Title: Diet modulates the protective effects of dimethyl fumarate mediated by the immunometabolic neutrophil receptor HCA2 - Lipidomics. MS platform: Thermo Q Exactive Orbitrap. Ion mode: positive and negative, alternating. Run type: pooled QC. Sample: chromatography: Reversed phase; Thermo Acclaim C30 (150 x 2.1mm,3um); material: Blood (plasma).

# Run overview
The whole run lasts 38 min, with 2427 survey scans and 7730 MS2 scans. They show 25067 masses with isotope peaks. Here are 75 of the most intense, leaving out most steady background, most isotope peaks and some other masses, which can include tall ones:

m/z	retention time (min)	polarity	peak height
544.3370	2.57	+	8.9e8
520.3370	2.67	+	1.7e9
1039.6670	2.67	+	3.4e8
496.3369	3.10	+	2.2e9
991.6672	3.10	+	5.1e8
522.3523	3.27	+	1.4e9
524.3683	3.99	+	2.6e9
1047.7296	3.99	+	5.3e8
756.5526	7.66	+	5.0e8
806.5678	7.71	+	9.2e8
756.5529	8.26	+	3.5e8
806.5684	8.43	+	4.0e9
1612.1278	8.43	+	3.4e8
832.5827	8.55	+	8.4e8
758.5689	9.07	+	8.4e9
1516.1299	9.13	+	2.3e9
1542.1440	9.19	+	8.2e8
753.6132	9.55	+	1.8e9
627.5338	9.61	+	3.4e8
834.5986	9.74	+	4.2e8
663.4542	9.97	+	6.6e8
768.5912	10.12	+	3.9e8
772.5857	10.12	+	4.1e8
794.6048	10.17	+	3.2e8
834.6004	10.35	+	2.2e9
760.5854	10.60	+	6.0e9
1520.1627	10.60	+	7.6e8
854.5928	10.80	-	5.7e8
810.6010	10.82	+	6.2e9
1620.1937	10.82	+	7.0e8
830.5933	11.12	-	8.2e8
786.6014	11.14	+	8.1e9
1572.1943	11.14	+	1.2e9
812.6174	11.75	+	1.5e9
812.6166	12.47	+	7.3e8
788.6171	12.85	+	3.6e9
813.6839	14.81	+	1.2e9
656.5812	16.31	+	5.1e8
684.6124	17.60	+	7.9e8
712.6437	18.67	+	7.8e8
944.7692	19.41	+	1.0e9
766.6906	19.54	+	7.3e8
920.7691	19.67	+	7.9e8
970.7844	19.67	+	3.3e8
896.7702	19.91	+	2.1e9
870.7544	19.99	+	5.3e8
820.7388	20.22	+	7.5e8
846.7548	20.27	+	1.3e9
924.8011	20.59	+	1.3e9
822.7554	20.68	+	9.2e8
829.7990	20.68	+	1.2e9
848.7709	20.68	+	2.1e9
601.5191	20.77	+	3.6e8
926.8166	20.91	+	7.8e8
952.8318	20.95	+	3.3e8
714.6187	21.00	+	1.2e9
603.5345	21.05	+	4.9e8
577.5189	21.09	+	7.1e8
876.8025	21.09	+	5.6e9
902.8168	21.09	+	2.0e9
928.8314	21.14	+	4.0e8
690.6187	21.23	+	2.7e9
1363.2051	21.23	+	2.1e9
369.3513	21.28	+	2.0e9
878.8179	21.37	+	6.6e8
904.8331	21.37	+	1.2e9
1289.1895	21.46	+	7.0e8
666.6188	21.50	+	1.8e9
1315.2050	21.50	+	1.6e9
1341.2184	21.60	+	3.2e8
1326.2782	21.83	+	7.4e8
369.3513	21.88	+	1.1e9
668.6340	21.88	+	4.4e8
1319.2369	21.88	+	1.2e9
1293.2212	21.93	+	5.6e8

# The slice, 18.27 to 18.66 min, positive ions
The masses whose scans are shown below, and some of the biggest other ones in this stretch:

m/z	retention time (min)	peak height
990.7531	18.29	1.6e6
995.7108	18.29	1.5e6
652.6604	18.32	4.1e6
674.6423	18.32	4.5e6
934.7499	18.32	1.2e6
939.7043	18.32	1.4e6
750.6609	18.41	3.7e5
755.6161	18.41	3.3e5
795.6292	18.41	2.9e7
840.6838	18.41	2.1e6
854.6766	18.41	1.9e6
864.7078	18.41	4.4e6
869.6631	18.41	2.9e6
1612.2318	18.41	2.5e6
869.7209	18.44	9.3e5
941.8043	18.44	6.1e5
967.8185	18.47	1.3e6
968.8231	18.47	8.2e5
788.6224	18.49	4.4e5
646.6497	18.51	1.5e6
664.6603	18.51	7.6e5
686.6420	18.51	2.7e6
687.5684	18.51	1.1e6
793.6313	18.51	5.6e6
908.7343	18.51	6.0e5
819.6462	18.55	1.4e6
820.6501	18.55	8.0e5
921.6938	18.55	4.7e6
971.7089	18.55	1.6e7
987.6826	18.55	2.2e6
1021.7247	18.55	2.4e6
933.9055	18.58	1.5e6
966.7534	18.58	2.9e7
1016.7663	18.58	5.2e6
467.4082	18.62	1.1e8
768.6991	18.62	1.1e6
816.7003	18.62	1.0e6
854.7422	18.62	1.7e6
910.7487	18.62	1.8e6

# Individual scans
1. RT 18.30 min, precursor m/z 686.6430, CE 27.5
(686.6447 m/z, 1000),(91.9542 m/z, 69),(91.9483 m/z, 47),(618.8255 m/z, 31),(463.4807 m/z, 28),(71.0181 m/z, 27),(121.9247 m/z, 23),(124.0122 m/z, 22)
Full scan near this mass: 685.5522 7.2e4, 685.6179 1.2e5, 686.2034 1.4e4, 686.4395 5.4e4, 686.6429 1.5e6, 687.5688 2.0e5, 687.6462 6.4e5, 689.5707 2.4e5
Tentative composition C43H85NNaO3+. This ion alone may not settle the call.

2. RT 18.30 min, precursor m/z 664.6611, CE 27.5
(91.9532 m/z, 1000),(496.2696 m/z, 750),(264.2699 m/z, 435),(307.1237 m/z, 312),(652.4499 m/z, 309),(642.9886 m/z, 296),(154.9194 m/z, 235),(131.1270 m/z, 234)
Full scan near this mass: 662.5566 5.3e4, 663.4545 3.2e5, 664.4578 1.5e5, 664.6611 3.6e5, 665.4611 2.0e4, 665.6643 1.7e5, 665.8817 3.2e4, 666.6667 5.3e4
Tentative composition C43H86NO3+. Much of the strong signal is not assigned to this ion.

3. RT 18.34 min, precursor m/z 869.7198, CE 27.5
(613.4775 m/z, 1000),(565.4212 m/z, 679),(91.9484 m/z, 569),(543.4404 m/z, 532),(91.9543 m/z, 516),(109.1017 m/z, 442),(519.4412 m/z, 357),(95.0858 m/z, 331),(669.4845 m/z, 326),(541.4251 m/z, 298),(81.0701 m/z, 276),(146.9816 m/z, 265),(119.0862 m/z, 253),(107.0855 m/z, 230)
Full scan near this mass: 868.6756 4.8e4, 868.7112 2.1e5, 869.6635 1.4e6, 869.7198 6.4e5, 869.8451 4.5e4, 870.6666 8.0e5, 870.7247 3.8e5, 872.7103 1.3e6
Tentative composition C53H98NaO7+. The spectrum may be mixed.
Assigned peaks: 81.0701 C6H9+ | 95.0858 C7H11+ | 107.0855 C8H11+ | 109.1017 C8H13+ | 119.0862 C9H11+ | 541.4251 C33H58NaO4+ | 613.4775 C37H66NaO5+

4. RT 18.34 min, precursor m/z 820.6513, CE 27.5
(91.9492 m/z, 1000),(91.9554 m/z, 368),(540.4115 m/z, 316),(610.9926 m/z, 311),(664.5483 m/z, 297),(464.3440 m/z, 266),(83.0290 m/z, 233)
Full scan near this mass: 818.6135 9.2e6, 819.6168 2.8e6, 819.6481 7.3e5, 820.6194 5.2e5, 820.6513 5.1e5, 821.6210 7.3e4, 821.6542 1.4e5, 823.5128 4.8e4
Tentative composition C47H92NNaO6P+. This ion alone may not settle the call. The spectrum may be mixed.

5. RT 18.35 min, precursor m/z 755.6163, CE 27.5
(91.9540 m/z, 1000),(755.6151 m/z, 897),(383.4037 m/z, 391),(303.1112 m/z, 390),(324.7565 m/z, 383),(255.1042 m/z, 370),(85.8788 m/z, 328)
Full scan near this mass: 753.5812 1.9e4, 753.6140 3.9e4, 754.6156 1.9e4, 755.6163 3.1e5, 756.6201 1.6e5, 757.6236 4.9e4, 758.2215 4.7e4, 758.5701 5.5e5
Composition C46H84NaO6+; not identified further. This ion alone may not settle the call. Much of the strong signal is not assigned to this ion.

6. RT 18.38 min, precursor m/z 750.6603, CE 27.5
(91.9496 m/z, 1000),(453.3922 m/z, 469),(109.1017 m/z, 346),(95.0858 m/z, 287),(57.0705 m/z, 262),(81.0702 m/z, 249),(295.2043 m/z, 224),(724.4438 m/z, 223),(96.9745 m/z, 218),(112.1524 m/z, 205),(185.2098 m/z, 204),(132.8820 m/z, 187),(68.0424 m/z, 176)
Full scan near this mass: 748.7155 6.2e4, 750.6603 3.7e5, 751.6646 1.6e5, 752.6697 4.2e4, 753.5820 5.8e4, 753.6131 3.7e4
Tentative composition C46H88NO6+. Much of the strong signal is not assigned to this ion.

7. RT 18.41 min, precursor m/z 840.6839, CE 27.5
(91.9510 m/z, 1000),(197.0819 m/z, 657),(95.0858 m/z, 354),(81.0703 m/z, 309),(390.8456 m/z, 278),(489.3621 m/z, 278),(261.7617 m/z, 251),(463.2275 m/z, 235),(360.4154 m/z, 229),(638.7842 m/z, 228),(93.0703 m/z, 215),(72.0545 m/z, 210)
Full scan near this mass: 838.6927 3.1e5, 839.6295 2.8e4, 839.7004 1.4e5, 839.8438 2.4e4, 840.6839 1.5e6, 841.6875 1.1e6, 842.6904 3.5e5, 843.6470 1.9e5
By mass alone: 95.0858 C7H11+, 93.0703 C7H9+, 81.0703 C6H9+.

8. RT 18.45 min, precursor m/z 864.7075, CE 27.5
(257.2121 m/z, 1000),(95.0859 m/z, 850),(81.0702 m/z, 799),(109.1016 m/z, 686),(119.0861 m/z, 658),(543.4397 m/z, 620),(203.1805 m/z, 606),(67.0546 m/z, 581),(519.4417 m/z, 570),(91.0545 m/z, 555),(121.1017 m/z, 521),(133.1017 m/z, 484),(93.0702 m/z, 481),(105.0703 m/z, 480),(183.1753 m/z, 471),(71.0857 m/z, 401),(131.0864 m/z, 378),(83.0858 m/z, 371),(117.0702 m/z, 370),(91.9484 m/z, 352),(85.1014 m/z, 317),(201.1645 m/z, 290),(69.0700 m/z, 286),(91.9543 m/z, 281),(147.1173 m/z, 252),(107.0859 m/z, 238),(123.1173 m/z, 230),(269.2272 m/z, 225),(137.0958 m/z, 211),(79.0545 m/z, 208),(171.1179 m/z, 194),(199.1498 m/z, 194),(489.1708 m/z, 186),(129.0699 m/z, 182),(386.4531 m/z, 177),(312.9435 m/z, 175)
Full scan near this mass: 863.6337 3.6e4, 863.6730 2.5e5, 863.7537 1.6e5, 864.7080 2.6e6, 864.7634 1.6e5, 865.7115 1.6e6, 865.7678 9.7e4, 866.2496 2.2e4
Ion C55H94NO6+, likely [M+NH4]+ of C55H90O6; structure open. Class: Glycerolipids.
Assigned peaks: 67.0546 C5H7+ | 69.0700 C5H9+ | 71.0857 C5H11+ | 79.0545 C6H7+ | 81.0702 C6H9+ | 83.0858 C6H11+ | 85.1014 C6H13+ | 91.0545 C7H7+ | 93.0702 C7H9+ | 95.0859 C7H11+ | 105.0703 C8H9+ | 107.0859 C8H11+ | 109.1016 C8H13+ | 117.0702 C9H9+ | 119.0861 C9H11+ | 121.1017 C9H13+ | 123.1173 C9H15+ | 129.0699 C10H9+ | 131.0864 C10H11+ | 133.1017 C10H13+ | 137.0958 C9H13O+ | 147.1173 C11H15+ | 171.1179 C13H15+ | 183.1753 C12H23O+ | 199.1498 C15H19+ | 201.1645 C15H21+ | 203.1805 C15H23+ | 257.2121 C15H29O3+ | 269.2272 C20H29+ | 519.4417 C33H59O4+ | 543.4397 C35H59O4+

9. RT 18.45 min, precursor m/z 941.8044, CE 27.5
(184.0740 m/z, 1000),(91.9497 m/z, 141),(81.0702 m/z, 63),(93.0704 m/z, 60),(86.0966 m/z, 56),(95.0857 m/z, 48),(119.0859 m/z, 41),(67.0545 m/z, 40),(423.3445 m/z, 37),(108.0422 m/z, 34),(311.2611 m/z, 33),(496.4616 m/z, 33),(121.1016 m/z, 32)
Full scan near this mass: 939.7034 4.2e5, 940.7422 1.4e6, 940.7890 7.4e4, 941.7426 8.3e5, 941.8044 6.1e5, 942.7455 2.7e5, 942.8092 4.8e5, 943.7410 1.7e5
By mass alone: 93.0704 C7H9+, 86.0966 C5H12N+, 81.0702 C6H9+. The spectrum may be mixed.

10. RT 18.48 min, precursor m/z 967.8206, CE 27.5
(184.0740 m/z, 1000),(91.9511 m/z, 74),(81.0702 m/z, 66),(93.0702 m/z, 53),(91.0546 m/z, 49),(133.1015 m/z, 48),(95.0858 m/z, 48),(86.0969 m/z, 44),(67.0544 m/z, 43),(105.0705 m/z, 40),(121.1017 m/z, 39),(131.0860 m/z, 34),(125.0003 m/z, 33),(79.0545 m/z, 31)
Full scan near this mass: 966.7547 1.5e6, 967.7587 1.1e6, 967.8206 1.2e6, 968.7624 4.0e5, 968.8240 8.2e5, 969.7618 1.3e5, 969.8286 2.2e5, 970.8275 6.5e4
By mass alone: 93.0702 C7H9+, 81.0702 C6H9+.

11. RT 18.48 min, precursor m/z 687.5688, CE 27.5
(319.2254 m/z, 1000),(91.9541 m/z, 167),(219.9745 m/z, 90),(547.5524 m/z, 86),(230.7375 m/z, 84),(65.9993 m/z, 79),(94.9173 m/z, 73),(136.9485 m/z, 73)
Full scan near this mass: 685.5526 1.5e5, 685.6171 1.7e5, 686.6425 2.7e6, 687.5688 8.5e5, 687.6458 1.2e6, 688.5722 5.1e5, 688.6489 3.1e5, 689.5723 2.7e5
Probably CE 18:2;O, C45H76O3, as [M+Na]+. A better scan would help confirm this. The spectrum may be mixed.

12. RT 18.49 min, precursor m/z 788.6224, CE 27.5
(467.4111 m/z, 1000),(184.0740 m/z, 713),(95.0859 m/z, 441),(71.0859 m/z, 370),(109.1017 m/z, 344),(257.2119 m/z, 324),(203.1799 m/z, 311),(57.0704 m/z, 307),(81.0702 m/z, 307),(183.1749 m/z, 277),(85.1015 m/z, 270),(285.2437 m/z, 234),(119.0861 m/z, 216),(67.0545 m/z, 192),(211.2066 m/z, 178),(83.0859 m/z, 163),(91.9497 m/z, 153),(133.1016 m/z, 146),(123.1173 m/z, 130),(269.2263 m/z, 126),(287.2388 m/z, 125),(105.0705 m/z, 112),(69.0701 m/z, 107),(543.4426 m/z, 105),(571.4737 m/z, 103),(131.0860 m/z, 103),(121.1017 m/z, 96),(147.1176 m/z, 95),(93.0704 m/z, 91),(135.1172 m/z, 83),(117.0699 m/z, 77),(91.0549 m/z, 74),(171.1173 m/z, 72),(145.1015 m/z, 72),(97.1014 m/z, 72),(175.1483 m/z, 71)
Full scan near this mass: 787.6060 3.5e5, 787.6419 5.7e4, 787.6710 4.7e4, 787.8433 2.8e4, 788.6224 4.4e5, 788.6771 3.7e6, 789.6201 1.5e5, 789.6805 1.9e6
Ion C44H87NO8P+, likely [M+H]+ of C44H86NO8P; structure open. Class: Glycerophospholipids. A better scan would help confirm this. The spectrum may be mixed.
Assigned peaks: 57.0704 C4H9+ | 67.0545 C5H7+ | 69.0701 C5H9+ | 71.0859 C5H11+ | 81.0702 C6H9+ | 83.0859 C6H11+ | 85.1015 C6H13+ | 91.0549 C7H7+ | 93.0704 C7H9+ | 95.0859 C7H11+ | 97.1014 C7H13+ | 105.0705 C8H9+ | 109.1017 C8H13+ | 117.0699 C9H9+ | 119.0861 C9H11+ | 121.1017 C9H13+ | 123.1173 C9H15+ | 131.0860 C10H11+ | 133.1016 C10H13+ | 135.1172 C10H15+ | 145.1015 C11H13+ | 147.1176 C11H15+ | 171.1173 C13H15+ | 175.1483 C13H19+ | 183.1749 C12H23O+ | 184.0740 C5H15NO4P+ | 203.1799 C15H23+ | 211.2066 C14H27O+ | 257.2119 C15H29O3+ | 269.2263 C20H29+ | 285.2437 C17H33O3+ | 287.2388 C20H31O+ | 467.4111 C29H55O4+

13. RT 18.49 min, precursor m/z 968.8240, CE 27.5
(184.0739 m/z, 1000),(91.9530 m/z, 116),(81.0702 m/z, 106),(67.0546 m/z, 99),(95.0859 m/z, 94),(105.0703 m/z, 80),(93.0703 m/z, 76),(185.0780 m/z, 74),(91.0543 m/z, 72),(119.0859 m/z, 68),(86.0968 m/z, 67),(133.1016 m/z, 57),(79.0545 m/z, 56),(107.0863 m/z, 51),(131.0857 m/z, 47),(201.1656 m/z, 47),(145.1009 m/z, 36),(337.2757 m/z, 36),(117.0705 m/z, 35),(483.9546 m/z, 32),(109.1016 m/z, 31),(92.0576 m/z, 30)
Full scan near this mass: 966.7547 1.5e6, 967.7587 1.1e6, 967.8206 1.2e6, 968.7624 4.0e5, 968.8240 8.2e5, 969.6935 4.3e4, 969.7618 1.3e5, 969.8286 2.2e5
By mass alone: 133.1016 C10H13+, 119.0859 C9H11+, 107.0863 C8H11+, 105.0703 C8H9+, 95.0859 C7H11+, 93.0703 C7H9+, 91.0543 C7H7+, 86.0968 C5H12N+, 81.0702 C6H9+, 79.0545 C6H7+, 67.0546 C5H7+.

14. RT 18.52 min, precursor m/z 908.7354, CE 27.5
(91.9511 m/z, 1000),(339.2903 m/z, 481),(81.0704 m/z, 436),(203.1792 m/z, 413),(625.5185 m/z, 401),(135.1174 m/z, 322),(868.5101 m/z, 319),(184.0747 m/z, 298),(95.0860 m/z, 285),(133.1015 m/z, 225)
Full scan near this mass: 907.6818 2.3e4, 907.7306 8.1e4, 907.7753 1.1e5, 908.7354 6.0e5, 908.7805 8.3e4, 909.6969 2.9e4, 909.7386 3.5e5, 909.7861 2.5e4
By mass alone: 135.1174 C10H15+, 133.1015 C10H13+, 95.0860 C7H11+, 81.0704 C6H9+.

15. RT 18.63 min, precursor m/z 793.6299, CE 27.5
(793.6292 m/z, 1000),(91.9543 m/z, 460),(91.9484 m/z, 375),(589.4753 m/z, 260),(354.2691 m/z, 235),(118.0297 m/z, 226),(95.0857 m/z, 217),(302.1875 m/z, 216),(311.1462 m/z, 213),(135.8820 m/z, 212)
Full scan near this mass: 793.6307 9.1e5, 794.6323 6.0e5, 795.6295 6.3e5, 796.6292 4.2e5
Composition C49H86NaO6+; not identified further. This ion alone may not settle the call.

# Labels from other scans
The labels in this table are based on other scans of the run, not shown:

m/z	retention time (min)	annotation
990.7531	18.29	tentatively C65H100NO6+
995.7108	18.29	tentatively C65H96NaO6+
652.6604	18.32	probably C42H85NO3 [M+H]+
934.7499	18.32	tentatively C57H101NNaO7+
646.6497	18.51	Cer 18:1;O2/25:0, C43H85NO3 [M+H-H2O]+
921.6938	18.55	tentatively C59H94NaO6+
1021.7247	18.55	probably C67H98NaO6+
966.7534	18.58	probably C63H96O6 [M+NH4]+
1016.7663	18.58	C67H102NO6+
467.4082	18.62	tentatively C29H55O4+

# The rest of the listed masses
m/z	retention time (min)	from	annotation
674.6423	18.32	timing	probably [M+Na]+ of the molecule that gives 652.6604 (C42H85NO3)
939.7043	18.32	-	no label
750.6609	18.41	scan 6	tentatively C46H88NO6+ (the spectrum may be mixed)
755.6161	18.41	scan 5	probably C46H84NaO6+ (the spectrum may be mixed)
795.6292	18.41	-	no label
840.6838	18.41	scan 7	no label
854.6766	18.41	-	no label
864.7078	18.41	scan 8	probably C55H90O6 [M+NH4]+
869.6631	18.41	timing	probably [M+Na]+ of the molecule that gives 864.7078 (C55H90O6)
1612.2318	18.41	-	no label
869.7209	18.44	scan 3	tentatively C53H98NaO7+ (the spectrum may be mixed)
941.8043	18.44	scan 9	no label
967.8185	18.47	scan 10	no label
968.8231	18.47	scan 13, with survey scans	probably an isotope peak of 967.8185
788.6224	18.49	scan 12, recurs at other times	probably C44H86NO8P [M+H]+ (the spectrum may be mixed) (perhaps background, or a peak's tail)
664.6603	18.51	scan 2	tentatively C43H86NO3+ (the spectrum may be mixed)
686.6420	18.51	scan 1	tentatively C43H85NNaO3+
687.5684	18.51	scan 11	likely CE 18:2;O, C45H76O3 [M+Na]+ (the spectrum may be mixed)
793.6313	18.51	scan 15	probably C49H86NaO6+
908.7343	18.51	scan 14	no label
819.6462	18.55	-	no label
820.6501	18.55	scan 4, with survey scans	probably an isotope peak of 819.6462, and not the ion that its scan alone suggests
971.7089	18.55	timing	probably [M+Na]+ of the molecule that gives 966.7534 (C63H96O6)
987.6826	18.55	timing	probably [M+K]+ of the molecule that gives 966.7534 (C63H96O6)
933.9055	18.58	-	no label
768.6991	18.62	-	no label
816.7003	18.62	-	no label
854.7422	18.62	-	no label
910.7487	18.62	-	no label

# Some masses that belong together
- At 18.32 min, 2 masses probably come from one molecule, C42H85NO3: 652.6604 [M+H]+ and 674.6423 [M+Na]+.
- At 18.41 min, 2 masses probably come from one molecule, C55H90O6: 864.7078 [M+NH4]+ and 869.6631 [M+Na]+.
- At 18.58 min, 3 masses probably come from one molecule, C63H96O6: 966.7534 [M+NH4]+, 971.7089 [M+Na]+ and 987.6826 [M+K]+.